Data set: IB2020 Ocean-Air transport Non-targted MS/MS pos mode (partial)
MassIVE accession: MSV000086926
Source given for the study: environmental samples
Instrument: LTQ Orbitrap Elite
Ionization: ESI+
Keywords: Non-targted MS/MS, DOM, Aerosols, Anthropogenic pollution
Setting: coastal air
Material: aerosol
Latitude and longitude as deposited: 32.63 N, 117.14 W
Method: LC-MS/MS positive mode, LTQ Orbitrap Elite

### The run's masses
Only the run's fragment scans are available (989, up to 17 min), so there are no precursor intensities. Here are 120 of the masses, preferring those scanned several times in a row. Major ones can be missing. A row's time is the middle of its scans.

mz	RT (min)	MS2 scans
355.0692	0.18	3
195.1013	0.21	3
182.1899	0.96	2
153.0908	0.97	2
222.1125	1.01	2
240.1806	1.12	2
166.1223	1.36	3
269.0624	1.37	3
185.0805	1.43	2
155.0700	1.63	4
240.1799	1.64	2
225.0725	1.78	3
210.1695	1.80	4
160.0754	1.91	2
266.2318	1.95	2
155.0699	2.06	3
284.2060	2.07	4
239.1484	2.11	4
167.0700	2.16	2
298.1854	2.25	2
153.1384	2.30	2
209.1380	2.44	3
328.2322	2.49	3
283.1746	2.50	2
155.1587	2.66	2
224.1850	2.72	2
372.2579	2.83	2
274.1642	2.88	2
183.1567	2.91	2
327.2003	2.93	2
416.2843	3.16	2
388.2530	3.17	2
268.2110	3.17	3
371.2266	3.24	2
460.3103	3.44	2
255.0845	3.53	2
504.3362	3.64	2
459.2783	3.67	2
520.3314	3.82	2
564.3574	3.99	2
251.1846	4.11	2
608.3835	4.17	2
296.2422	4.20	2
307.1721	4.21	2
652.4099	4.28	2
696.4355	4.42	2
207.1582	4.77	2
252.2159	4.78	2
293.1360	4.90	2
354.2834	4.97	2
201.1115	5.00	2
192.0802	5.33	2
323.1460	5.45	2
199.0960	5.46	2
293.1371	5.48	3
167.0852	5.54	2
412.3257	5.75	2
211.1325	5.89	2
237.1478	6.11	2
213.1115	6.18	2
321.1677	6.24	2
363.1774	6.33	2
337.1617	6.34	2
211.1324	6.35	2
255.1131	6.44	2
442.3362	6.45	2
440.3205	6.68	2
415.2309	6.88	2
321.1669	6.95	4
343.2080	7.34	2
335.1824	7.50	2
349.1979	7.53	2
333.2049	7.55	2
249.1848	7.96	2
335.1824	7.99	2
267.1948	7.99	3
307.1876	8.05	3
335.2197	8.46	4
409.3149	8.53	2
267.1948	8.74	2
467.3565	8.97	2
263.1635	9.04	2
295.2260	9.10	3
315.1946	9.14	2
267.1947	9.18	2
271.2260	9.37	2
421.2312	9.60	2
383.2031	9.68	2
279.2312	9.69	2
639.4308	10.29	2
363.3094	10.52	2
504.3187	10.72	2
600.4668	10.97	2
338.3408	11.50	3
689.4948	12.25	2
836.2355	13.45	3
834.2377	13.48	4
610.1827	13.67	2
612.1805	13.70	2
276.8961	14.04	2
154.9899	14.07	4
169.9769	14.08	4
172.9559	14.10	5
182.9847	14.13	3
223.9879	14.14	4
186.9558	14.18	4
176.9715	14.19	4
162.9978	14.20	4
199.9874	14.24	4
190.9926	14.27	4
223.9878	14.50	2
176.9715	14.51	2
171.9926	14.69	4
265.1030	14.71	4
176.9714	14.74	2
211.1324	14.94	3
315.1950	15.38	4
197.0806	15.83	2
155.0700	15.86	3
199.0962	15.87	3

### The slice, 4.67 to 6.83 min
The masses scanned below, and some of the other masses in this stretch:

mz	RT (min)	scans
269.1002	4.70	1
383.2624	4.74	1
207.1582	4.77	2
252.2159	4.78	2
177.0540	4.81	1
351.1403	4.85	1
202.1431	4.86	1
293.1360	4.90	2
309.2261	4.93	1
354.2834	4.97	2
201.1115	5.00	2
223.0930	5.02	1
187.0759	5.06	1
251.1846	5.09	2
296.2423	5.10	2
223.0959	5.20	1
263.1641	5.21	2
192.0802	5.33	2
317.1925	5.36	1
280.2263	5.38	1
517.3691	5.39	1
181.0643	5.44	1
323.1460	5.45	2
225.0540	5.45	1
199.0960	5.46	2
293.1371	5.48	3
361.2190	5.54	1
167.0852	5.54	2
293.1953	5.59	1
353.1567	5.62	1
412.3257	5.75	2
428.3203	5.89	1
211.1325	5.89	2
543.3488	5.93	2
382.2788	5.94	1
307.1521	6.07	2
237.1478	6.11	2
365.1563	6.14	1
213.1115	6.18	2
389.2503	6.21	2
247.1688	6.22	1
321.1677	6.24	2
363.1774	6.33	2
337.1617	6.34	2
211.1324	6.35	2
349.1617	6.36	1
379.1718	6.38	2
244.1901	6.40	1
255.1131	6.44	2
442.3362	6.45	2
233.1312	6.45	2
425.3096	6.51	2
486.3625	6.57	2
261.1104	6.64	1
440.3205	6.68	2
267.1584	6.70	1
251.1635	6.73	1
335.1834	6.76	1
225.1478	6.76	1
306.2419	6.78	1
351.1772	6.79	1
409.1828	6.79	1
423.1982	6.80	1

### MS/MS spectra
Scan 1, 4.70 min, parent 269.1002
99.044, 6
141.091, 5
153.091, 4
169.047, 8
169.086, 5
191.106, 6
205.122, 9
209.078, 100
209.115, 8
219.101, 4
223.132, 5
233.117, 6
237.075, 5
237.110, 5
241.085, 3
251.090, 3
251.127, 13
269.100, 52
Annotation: C11H18NaO6+; most likely C11H18O6 as [M+Na]+. No structure assigned.
Peak assignments:
  99.044 = C5H7O2+
  141.091 = C8H13O2+
  169.047 = C6H10NaO4+
  169.086 = C9H13O3+
  209.078 = C9H14NaO4+ (C2H4O2 lost)
  269.100 = precursor

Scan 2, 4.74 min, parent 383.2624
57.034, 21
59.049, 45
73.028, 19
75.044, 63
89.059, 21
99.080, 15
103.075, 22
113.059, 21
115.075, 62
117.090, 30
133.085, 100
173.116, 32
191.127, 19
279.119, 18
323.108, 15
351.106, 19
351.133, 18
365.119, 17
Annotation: C18H39O8+; most likely C18H38O8 as [M+H]+. No structure assigned.
Peak assignments:
  57.034 = C3H5O+
  59.049 = C3H7O+
  73.028 = C3H5O2+
  75.044 = C3H7O2+
  89.059 = C4H9O2+
  99.080 = C6H11O+
  103.075 = C5H11O2+
  113.059 = C6H9O2+
  115.075 = C6H11O2+
  117.090 = C6H13O2+
  133.085 = C6H13O3+
  173.116 = C9H17O3+
  191.127 = C9H19O4+

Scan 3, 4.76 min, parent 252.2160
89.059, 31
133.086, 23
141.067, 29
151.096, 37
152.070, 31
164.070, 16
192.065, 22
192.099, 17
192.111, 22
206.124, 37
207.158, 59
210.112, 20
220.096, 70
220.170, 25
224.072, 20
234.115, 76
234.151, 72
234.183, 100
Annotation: Ion formula probably C12H30NO4+.

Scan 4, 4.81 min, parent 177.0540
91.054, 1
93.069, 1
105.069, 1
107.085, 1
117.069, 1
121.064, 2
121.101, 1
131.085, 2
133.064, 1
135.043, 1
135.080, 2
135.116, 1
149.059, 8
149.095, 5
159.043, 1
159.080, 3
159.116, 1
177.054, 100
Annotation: The ion is C10H9O3+. A better scan would help confirm this.

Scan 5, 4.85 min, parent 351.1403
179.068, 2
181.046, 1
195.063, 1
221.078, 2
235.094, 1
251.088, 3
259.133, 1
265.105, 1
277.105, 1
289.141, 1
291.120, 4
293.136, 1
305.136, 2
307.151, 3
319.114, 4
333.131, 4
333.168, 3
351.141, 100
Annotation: C16H24NaO7+; most likely C16H24O7 as [M+Na]+. No structure assigned.
Peak assignments:
  179.068 = C8H12NaO3+
  181.046 = C7H10NaO4+
  195.063 = C8H12NaO4+
  221.078 = C10H14NaO4+
  235.094 = C11H16NaO4+
  251.088 = C11H16NaO5+
  259.133 = C16H19O3+
  265.105 = C12H18NaO5+ (C4H6O2 lost)
  277.105 = C13H18NaO5+ (C3H6O2 lost)
  289.141 = C15H22NaO4+ (CH2O3 lost)
  291.120 = C14H20NaO5+ (C2H4O2 lost)
  305.136 = C15H22NaO5+ (CH2O2 lost)
  307.151 = C15H24NaO5+ (CO2 lost)
  319.114 = C15H20NaO6+ (CH4O lost)
  333.131 = C16H22NaO6+ (H2O lost)
  351.141 = precursor

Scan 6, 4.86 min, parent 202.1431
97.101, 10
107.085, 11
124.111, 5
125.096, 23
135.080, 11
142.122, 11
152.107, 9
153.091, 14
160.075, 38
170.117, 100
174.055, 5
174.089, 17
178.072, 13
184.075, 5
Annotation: Ion formula probably C10H20NO3+.
Peak assignments:
  97.101 = C7H13+
  107.085 = C8H11+
  124.111 = C8H14N+ (C2H6O3 lost)
  125.096 = C8H13O+ (C2H7NO2 lost)
  135.080 = C9H11O+
  142.122 = C8H16NO+ (C2H4O2 lost)
  152.107 = C9H14NO+
  153.091 = C9H13O2+
  170.117 = C9H16NO2+ (CH4O lost)

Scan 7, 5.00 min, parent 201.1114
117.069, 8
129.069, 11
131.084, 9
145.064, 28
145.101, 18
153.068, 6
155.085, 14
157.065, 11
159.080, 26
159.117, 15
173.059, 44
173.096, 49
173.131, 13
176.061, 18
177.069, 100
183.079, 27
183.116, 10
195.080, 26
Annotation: No confident match or formula.

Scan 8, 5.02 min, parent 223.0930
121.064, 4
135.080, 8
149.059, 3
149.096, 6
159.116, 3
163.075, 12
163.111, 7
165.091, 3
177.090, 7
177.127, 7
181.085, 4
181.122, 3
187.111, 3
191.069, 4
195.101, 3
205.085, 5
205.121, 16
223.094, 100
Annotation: Ion formula probably C10H16NaO4+. The call may need more than this one scan.

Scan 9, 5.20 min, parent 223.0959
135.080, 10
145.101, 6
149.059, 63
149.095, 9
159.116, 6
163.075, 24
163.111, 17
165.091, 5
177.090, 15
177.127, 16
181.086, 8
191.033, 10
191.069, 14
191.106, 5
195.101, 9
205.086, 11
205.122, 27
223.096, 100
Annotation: C12H15O4+; most likely C12H14O4 as [M+H]+. No structure assigned.
Peak assignments:
  135.080 = C9H11O+ (C3H4O3 lost)
  145.101 = C11H13+ (CH2O4 lost)
  149.059 = C9H9O2+ (C3H6O2 lost)
  149.095 = C10H13O+ (C2H2O3 lost)
  163.075 = C10H11O2+ (C2H4O2 lost)
  165.091 = C10H13O2+ (C2H2O2 lost)
  177.090 = C11H13O2+ (CH2O2 lost)
  181.086 = C10H13O3+ (C2H2O lost)
  191.069 = C11H11O3+ (CH4O lost)
  195.101 = C11H15O3+ (CO lost)
  205.086 = C12H13O3+ (H2O lost)
  223.096 = precursor

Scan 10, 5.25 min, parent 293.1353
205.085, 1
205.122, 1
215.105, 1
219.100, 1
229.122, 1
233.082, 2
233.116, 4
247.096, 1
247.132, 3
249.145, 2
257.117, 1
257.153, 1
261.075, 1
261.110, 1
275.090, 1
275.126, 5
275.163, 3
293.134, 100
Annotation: Ion formula probably C14H22NaO5+. A better scan would help confirm this.
Peak assignments:
  205.085 = C12H13O3+
  205.122 = C13H17O2+
  215.105 = C14H15O2+
  219.100 = C13H15O3+
  233.116 = C14H17O3+
  249.145 = C13H22NaO3+ (CO2 lost)
  261.110 = C13H18NaO4+ (CH4O lost)
  293.134 = precursor

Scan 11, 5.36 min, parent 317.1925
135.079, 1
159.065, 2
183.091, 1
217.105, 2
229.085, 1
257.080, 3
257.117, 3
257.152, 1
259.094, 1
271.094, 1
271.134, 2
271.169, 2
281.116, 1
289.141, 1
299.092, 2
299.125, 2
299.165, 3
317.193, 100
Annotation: The ion is C14H30NaO6+. Another ion of the same compound would help confirm this.

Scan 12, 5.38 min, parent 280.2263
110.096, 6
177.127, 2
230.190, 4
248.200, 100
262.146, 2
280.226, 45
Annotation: C17H30NO2+; most likely C17H29NO2 as [M+H]+. No structure assigned.
Peak assignments:
  110.096 = C7H12N+
  230.190 = C16H24N+
  248.200 = C16H26NO+ (CH4O lost)
  280.226 = precursor

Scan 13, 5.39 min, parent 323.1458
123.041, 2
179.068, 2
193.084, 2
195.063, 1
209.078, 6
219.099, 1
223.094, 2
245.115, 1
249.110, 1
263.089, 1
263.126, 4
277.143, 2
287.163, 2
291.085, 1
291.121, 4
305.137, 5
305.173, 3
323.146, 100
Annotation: C15H24NaO6+; most likely C15H24O6 as [M+Na]+. No structure assigned. A better scan would help confirm this.
Peak assignments:
  123.041 = C5H8NaO2+
  179.068 = C8H12NaO3+
  193.084 = C9H14NaO3+
  195.063 = C8H12NaO4+
  209.078 = C9H14NaO4+
  219.099 = C11H16NaO3+
  223.094 = C10H16NaO4+
  245.115 = C15H17O3+
  249.110 = C12H18NaO4+ (C3H6O2 lost)
  263.089 = C12H16NaO5+ (C3H8O lost)
  323.146 = precursor

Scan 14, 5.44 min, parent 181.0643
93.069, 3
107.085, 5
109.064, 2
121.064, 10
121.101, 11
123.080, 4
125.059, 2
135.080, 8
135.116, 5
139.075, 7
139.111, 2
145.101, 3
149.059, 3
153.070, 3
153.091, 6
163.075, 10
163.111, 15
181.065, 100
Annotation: The ion is C13H9O+. May be an in-source fragment.

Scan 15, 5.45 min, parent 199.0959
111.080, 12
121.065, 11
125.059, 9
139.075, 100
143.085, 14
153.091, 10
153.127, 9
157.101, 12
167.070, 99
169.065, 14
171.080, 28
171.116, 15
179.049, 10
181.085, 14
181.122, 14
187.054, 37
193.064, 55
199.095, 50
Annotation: C10H15O4+; most likely C10H14O4 as [M+H]+. No structure assigned.
Peak assignments:
  111.080 = C7H11O+ (C3H4O3 lost)
  121.065 = C8H9O+ (C2H6O3 lost)
  125.059 = C7H9O2+ (C3H6O2 lost)
  139.075 = C8H11O2+ (C2H4O2 lost)
  153.091 = C9H13O2+ (CH2O2 lost)
  167.070 = C9H11O3+ (CH4O lost)
  181.085 = C10H13O3+ (H2O lost)
  199.095 = precursor

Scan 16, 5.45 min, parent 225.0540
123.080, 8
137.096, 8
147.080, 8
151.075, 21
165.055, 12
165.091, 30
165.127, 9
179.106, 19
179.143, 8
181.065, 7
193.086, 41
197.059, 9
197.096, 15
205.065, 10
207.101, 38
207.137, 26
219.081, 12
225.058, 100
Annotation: Mass differences fit CO to 197.059.

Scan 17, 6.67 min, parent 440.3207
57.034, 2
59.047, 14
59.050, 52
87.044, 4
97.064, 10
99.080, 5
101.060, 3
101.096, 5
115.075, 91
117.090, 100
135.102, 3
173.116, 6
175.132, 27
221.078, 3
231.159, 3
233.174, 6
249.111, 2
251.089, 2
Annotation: C21H46NO8+; most likely C21H42O8 as [M+NH4]+. No structure assigned. Class: Organooxygen compounds.
Chance of each structure for C21H42O8 [M+NH4]+:
  CC(O)COC(C)COC(C)COC(C)COC(C)COC(C)COCC1CO1 (in silico) 11%
  CC(CO)OCC(C)OCC(C)OCC(C)OCC(C)OCC(C)OCC1CO1 (in silico) 4%
  something else 85%
Peak assignments:
  59.050 = C3H7O+
  97.064 = C6H9O+
  99.080 = C6H11O+
  101.096 = C6H13O+
  115.075 = C6H11O2+
  117.090 = C6H13O2+
  173.116 = C9H17O3+
  175.132 = C9H19O3+
  233.174 = C12H25O4+

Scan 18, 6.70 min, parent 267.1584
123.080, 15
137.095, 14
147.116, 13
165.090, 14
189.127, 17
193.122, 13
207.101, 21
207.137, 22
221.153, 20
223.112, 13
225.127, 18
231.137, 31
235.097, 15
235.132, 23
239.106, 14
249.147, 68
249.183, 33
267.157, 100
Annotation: The ion is C15H23O4+.
Chance of each structure for C15H22O4 [M+H]+:
  CC1=COC2OC3(C)CCC4C(C)CCC1C24OO3 44%
  Mycosphine C, CCC(C)C1=C(OC)C(=O)C(C)(CC)C(=O)C1=CO 3%
  something else 53%
Peak assignments:
  123.080 = C8H11O+
  137.095 = C9H13O+
  147.116 = C11H15+
  165.090 = C10H13O2+
  189.127 = C13H17O+ (C2H6O3 lost)
  193.122 = C12H17O2+ (C3H6O2 lost)
  207.101 = C12H15O3+ (C3H8O lost)
  207.137 = C13H19O2+ (C2H4O2 lost)
  221.153 = C14H21O2+ (CH2O2 lost)
  231.137 = C15H19O2+ (2 H2O lost)
  235.132 = C14H19O3+ (CH4O lost)
  249.147 = C15H21O3+ (H2O lost)
  267.157 = precursor

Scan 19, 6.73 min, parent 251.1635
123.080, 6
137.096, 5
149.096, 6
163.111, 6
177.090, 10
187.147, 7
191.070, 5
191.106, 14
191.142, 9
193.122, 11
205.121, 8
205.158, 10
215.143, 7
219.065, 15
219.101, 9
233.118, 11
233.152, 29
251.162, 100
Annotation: C15H23O3+; most likely C15H22O3 as [M+H]+. No structure assigned.
Peak assignments:
  123.080 = C8H11O+
  137.096 = C9H13O+
  149.096 = C10H13O+
  163.111 = C11H15O+ (C4H8O2 lost)
  177.090 = C11H13O2+ (C4H10O lost)
  187.147 = C14H19+ (CH2O2 + H2O lost)
  191.106 = C12H15O2+ (C3H8O lost)
  191.142 = C13H19O+ (C2H4O2 lost)
  193.122 = C12H17O2+ (C3H6O lost)
  205.121 = C13H17O2+ (C2H6O lost)
  205.158 = C14H21O+ (CH2O2 lost)
  215.143 = C15H19O+ (2 H2O lost)
  233.152 = C15H21O2+ (H2O lost)
  251.162 = precursor

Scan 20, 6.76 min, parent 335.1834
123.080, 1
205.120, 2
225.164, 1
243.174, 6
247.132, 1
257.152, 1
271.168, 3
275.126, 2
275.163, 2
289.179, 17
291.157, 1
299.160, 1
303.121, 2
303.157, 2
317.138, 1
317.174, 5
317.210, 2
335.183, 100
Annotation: The ion is C19H27O5+. A better scan would help confirm this.
Peak assignments:
  123.080 = C8H11O+
  225.164 = C17H21+
  243.174 = C17H23O+ (C2H4O4 lost)
  247.132 = C15H19O3+ (C4H8O2 lost)
  257.152 = C17H21O2+ (C2H6O3 lost)
  271.168 = C18H23O2+ (CH2O2 + H2O lost)
  275.126 = C16H19O4+ (C3H8O lost)
  275.163 = C17H23O3+ (C2H4O2 lost)
  289.179 = C18H25O3+ (CH2O2 lost)
  291.157 = C17H23O4+ (C2H4O lost)
  303.157 = C18H23O4+ (CH4O lost)
  317.174 = C19H25O4+ (H2O lost)
  335.183 = precursor

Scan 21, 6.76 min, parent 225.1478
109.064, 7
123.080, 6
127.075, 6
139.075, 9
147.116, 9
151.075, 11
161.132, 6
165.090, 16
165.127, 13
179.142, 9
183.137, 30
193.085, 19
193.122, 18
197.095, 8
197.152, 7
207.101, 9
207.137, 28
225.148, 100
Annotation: The ion is C13H21O3+.
Peak assignments:
  109.064 = C7H9O+
  123.080 = C8H11O+
  127.075 = C7H11O2+ (C6H10O lost)
  139.075 = C8H11O2+ (C5H10O lost)
  147.116 = C11H15+ (C2H6O3 lost)
  151.075 = C9H11O2+ (C4H10O lost)
  161.132 = C12H17+ (CH2O2 + H2O lost)
  165.090 = C10H13O2+ (C3H8O lost)
  165.127 = C11H17O+ (C2H4O2 lost)
  179.142 = C12H19O+ (CH2O2 lost)
  183.137 = C11H19O2+ (C2H2O lost)
  193.122 = C12H17O2+ (CH4O lost)
  197.152 = C12H21O2+ (CO lost)
  207.137 = C13H19O2+ (H2O lost)
  225.148 = precursor

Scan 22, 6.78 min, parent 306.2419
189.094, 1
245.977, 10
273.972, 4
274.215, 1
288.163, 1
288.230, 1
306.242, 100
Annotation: Ion formula probably C19H32NO2+.

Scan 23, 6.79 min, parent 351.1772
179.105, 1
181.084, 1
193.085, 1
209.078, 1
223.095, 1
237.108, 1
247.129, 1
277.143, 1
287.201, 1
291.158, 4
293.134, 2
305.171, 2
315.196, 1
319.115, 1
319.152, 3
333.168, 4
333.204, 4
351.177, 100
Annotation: Ion formula probably C17H28NaO6+. A better scan would help confirm this.
Peak assignments:
  179.105 = C11H15O2+
  181.084 = C10H13O3+
  193.085 = C11H13O3+
  209.078 = C9H14NaO4+
  223.095 = C12H15O4+
  237.108 = C11H18NaO4+
  247.129 = C13H20NaO3+
  277.143 = C16H21O4+
  291.158 = C17H23O4+
  293.134 = C14H22NaO5+ (C3H6O lost)
  305.171 = C16H26NaO4+ (CH2O2 lost)
  319.152 = C16H24NaO5+ (CH4O lost)
  333.168 = C17H26NaO5+ (H2O lost)
  351.177 = precursor

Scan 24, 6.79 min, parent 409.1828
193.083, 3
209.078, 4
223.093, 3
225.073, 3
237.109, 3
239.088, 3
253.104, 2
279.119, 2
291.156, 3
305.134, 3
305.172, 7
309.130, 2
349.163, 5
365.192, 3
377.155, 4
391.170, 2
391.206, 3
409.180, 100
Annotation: Ion formula probably C19H30NaO8+.
Peak assignments:
  193.083 = C9H14NaO3+
  209.078 = C9H14NaO4+
  223.093 = C10H16NaO4+
  225.073 = C9H14NaO5+
  237.109 = C11H18NaO4+
  239.088 = C10H16NaO5+
  253.104 = C11H18NaO5+
  279.119 = C13H20NaO5+
  291.156 = C15H24NaO4+
  305.134 = C15H22NaO5+
  305.172 = C16H26NaO4+
  309.130 = C14H22NaO6+
  349.163 = C19H25O6+
  365.192 = C18H30NaO6+ (CO2 lost)
  377.155 = C18H26NaO7+ (CH4O lost)
  391.170 = C19H28NaO7+ (H2O lost)
  409.180 = precursor

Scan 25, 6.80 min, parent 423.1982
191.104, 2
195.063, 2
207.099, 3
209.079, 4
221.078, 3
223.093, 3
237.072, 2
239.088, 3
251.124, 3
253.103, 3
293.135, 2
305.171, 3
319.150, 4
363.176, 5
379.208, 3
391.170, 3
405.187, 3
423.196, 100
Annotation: Ion formula probably C20H32NaO8+.
Peak assignments:
  191.104 = C10H16NaO2+
  207.099 = C10H16NaO3+
  221.078 = C10H14NaO4+
  223.093 = C10H16NaO4+
  237.072 = C10H14NaO5+
  239.088 = C10H16NaO5+
  251.124 = C12H20NaO4+
  253.103 = C11H18NaO5+
  293.135 = C14H22NaO5+
  305.171 = C16H26NaO4+
  319.150 = C16H24NaO5+
  363.176 = C18H28NaO6+ (C2H4O2 lost)
  379.208 = C19H32NaO6+ (CO2 lost)
  391.170 = C19H28NaO7+ (CH4O lost)
  405.187 = C20H30NaO7+ (H2O lost)
  423.196 = precursor

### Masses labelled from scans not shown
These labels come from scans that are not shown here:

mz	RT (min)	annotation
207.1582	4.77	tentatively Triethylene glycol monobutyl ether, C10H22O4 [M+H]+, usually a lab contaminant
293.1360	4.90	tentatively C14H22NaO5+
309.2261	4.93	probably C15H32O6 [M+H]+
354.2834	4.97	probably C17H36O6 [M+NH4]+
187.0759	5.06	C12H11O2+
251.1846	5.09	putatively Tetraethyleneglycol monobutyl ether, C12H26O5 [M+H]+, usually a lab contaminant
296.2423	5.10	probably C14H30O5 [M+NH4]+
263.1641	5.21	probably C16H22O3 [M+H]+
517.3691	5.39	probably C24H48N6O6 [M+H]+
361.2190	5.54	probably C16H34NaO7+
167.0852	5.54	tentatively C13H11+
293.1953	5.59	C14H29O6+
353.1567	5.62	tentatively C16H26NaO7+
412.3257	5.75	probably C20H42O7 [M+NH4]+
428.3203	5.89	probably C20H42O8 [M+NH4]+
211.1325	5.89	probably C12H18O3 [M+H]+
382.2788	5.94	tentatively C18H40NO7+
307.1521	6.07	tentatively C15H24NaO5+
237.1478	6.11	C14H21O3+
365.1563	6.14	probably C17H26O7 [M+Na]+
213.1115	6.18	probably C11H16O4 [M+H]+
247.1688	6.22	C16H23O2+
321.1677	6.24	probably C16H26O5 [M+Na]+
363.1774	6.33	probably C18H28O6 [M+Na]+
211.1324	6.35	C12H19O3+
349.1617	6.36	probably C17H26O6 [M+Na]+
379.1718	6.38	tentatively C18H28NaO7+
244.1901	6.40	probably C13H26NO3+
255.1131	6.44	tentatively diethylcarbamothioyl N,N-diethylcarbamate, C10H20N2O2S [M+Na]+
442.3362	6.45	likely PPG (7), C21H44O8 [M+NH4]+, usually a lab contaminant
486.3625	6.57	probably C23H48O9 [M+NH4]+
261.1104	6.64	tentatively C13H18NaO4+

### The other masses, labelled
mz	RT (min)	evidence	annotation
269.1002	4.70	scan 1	probably C11H18O6 [M+Na]+
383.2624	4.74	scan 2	probably C18H38O8 [M+H]+
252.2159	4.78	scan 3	tentatively C12H30NO4+
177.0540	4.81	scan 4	probably C10H9O3+
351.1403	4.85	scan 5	probably C16H24O7 [M+Na]+
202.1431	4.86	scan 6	tentatively C10H20NO3+
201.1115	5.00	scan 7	unlabelled
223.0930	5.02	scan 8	tentatively C10H16NaO4+
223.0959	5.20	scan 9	probably C12H14O4 [M+H]+
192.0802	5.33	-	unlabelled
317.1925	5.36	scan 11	probably C14H30NaO6+
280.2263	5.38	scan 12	probably C17H29NO2 [M+H]+
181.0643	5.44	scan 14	probably C13H9O+
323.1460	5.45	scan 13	probably C15H24O6 [M+Na]+
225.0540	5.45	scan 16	unlabelled
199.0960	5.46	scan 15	probably C10H14O4 [M+H]+
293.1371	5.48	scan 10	tentatively C14H22NaO5+
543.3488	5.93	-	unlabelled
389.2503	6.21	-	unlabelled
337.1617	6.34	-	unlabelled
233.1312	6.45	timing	probably [M+H]+ of the molecule that gives 255.1131 (tentatively diethylcarbamothioyl N,N-diethylcarbamate)
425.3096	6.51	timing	probably [M+H]+ of the molecule that gives 442.3362 (likely PPG (7)), usually a lab contaminant
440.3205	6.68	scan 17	probably C21H42O8 [M+NH4]+
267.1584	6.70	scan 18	C15H23O4+
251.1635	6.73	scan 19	probably C15H22O3 [M+H]+
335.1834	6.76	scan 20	probably C19H27O5+
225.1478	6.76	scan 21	C13H21O3+
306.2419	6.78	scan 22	tentatively C19H32NO2+
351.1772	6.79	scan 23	tentatively C17H28NaO6+
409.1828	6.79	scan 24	tentatively C19H30NaO8+
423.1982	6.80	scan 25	tentatively C20H32NaO8+

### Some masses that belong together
- At 6.44 min, 2 masses probably come from one molecule, tentatively diethylcarbamothioyl N,N-diethylcarbamate (C10H20N2O2S): 255.1131 [M+Na]+ and 233.1312 [M+H]+.
- At 6.45 min, 2 masses probably come from one molecule, likely PPG (7) (C21H44O8), usually a lab contaminant: 442.3362 [M+NH4]+ and 425.3096 [M+H]+.